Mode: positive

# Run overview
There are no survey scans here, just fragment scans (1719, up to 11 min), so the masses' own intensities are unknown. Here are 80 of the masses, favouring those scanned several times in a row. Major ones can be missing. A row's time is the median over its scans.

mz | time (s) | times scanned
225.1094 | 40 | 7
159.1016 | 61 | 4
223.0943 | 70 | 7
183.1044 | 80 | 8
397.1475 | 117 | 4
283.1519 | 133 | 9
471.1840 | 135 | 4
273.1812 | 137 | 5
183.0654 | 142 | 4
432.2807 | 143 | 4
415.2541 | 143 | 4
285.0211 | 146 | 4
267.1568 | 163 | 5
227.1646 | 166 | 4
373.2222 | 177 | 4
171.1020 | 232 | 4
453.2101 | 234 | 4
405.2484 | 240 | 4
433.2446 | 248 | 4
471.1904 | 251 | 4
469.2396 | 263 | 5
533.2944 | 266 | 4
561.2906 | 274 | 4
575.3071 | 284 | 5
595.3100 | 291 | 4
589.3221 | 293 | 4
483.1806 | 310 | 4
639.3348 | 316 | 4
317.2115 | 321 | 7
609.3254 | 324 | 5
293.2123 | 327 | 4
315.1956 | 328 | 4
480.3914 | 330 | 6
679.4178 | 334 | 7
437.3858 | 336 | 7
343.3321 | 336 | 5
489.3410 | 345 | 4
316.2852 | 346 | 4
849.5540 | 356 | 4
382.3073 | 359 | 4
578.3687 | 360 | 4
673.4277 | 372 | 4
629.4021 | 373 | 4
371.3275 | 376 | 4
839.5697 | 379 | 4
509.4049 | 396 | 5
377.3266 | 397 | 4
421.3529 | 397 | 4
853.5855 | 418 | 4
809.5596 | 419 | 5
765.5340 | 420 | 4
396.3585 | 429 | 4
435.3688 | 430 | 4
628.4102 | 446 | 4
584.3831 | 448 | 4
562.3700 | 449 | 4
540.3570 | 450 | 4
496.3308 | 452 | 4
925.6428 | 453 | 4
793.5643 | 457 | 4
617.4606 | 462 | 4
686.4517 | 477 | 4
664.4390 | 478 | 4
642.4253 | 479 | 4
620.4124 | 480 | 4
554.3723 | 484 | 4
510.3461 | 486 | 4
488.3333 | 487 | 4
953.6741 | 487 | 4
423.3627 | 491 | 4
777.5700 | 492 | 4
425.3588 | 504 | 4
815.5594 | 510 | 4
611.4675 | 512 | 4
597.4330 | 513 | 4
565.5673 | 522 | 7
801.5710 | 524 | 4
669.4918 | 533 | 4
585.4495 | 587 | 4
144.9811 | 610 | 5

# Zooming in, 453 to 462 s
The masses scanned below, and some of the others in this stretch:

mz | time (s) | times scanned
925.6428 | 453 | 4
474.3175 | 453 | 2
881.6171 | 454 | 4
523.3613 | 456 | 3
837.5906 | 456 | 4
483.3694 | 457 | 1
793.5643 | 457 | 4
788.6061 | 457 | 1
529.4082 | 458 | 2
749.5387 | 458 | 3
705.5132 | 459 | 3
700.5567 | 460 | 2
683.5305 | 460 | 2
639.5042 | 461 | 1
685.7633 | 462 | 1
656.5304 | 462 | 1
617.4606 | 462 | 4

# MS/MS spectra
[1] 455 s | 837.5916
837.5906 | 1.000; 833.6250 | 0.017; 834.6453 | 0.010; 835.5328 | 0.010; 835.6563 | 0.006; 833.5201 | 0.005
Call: Best ion formula, uncertain: C42H86NaO14+. This ion alone may not settle the call.

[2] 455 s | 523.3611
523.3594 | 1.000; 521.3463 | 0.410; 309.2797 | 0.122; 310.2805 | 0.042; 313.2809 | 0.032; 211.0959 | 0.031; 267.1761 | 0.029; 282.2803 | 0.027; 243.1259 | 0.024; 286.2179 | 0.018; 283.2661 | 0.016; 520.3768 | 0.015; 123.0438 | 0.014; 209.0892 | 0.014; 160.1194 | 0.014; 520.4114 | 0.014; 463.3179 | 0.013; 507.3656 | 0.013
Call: Best ion formula, uncertain: C28H52NaO7+. This scan alone may not settle the call.

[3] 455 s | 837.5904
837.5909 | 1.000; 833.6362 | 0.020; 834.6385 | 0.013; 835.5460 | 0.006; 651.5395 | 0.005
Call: Best ion formula, uncertain: C42H86NaO14+. This ion alone may not settle the call.

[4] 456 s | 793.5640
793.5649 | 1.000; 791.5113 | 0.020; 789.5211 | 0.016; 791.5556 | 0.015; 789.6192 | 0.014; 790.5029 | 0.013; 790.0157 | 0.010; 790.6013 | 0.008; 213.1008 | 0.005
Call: Best ion formula, uncertain: C40H82NaO13+. This ion alone may not settle the call.

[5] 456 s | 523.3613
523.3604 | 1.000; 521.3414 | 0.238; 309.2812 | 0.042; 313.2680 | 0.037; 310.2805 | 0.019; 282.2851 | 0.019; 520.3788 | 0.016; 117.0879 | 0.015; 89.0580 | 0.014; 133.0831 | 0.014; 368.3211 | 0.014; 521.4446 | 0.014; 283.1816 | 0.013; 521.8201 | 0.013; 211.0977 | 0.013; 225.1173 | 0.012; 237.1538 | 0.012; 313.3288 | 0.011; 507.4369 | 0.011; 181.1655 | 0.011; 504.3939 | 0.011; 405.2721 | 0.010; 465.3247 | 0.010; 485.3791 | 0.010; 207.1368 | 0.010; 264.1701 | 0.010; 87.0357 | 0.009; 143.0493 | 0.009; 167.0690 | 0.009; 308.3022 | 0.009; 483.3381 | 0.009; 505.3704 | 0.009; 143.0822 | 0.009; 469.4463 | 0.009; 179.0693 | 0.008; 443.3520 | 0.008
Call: Best ion formula, uncertain: C28H52NaO7+. This scan alone may not settle the call.

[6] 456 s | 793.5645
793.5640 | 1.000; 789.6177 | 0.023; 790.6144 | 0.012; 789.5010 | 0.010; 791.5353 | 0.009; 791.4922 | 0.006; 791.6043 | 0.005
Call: Best ion formula, uncertain: C40H82NaO13+. This ion alone may not settle the call.

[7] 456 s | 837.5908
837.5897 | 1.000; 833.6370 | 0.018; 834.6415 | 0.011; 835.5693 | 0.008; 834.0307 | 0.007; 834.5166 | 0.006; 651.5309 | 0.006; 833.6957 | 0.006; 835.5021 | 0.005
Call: Best ion formula, uncertain: C42H86NaO14+. This ion alone may not settle the call.

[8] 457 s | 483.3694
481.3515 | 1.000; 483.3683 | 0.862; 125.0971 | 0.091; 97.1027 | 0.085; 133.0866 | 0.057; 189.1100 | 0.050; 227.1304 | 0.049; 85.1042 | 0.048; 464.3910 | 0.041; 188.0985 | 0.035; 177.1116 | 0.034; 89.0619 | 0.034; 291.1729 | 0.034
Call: Best ion formula, uncertain: C28H51O6+. This scan alone may not settle the call.

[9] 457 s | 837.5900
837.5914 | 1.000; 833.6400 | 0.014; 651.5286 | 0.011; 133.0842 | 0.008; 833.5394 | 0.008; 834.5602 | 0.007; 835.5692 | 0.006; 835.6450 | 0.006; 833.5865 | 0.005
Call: Best ion formula, uncertain: C42H86NaO14+. This ion alone may not settle the call.

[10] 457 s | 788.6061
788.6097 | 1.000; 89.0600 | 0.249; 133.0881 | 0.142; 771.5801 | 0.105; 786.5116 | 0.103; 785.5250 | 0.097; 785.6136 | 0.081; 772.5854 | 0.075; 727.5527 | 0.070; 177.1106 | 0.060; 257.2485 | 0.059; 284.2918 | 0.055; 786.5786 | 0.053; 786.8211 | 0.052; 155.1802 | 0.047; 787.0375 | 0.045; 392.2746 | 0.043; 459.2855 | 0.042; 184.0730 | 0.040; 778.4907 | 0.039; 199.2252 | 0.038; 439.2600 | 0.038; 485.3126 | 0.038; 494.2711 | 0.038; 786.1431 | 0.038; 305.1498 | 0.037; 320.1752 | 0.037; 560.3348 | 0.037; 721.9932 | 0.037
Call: Best ion formula, uncertain: C40H86NO13+. This scan alone may not settle the call.

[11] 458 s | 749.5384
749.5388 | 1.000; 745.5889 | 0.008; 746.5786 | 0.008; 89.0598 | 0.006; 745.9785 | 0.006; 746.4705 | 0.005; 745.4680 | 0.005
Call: Best ion formula, uncertain: C38H78NaO12+. This ion alone may not settle the call.

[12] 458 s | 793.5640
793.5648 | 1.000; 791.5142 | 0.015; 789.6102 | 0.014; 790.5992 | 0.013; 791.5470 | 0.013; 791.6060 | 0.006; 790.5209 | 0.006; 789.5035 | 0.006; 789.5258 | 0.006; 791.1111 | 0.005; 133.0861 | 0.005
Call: Best ion formula, uncertain: C40H82NaO13+. This ion alone may not settle the call.

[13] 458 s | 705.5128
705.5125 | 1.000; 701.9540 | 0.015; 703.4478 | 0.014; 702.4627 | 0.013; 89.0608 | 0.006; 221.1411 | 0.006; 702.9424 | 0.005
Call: Best ion formula, uncertain: C36H74NaO11+. This ion alone may not settle the call.

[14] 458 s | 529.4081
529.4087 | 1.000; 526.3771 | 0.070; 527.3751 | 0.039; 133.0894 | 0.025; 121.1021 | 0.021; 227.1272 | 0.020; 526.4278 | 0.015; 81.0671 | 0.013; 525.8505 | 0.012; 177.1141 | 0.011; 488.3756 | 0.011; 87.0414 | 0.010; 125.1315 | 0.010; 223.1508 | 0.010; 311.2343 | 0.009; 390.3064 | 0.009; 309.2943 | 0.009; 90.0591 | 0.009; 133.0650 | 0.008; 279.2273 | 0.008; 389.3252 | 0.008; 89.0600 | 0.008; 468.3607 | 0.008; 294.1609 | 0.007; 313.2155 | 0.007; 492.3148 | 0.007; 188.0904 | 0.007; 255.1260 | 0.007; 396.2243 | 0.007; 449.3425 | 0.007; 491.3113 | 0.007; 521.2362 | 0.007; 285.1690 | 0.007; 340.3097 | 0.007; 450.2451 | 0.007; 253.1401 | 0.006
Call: Best ion formula, uncertain: C28H58NaO7+. This ion alone may not settle the call.

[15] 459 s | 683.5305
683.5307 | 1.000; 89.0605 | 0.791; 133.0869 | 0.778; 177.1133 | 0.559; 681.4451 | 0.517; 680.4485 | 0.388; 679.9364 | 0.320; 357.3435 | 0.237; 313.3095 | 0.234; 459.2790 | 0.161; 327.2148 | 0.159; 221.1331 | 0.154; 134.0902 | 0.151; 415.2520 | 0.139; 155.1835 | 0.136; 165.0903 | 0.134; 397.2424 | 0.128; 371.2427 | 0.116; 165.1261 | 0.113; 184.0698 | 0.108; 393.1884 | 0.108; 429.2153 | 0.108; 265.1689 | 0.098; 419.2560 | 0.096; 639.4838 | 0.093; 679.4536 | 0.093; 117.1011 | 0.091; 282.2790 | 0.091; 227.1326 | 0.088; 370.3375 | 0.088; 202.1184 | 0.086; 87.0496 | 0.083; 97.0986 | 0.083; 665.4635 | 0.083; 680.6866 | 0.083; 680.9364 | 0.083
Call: Best ion formula, uncertain: C36H75O11+. This scan alone may not settle the call.

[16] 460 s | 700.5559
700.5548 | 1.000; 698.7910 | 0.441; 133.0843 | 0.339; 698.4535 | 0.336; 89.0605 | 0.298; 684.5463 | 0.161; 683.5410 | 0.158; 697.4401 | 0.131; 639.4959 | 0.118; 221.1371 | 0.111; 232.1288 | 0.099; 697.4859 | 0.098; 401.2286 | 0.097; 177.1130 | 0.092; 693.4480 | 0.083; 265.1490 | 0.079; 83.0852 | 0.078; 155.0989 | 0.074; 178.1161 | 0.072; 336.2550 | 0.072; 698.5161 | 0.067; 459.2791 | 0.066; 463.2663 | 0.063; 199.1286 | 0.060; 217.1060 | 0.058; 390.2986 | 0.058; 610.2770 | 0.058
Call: Best ion formula, uncertain: C36H78NO11+. This scan alone may not settle the call.

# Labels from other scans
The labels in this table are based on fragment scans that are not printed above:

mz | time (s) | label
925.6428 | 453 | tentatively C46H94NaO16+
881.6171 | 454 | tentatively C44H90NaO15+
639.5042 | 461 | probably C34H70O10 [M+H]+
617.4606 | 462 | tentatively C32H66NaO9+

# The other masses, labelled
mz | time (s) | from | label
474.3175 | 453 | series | probably a PEG-type polymer or detergent, in a series 44.026 Da apart in neutral mass
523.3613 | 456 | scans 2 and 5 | tentatively C28H52NaO7+
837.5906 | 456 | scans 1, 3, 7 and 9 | tentatively C42H86NaO14+
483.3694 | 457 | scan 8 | tentatively C28H51O6+
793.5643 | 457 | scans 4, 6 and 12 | tentatively C40H82NaO13+
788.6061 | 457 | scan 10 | tentatively C40H86NO13+
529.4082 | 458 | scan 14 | tentatively C28H58NaO7+
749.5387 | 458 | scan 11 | tentatively C38H78NaO12+
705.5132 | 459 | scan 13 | tentatively C36H74NaO11+
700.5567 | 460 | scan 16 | tentatively C36H78NO11+
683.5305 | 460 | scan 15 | tentatively C36H75O11+
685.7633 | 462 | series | probably a PEG-type polymer or detergent, in a series 44.026 Da apart in neutral mass
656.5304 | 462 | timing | probably [M+NH4]+ of the molecule that gives 639.5042 (C34H70O10)

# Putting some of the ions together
- At 461 s, 2 masses probably come from one molecule, C34H70O10: 639.5042 [M+H]+ and 656.5304 [M+NH4]+.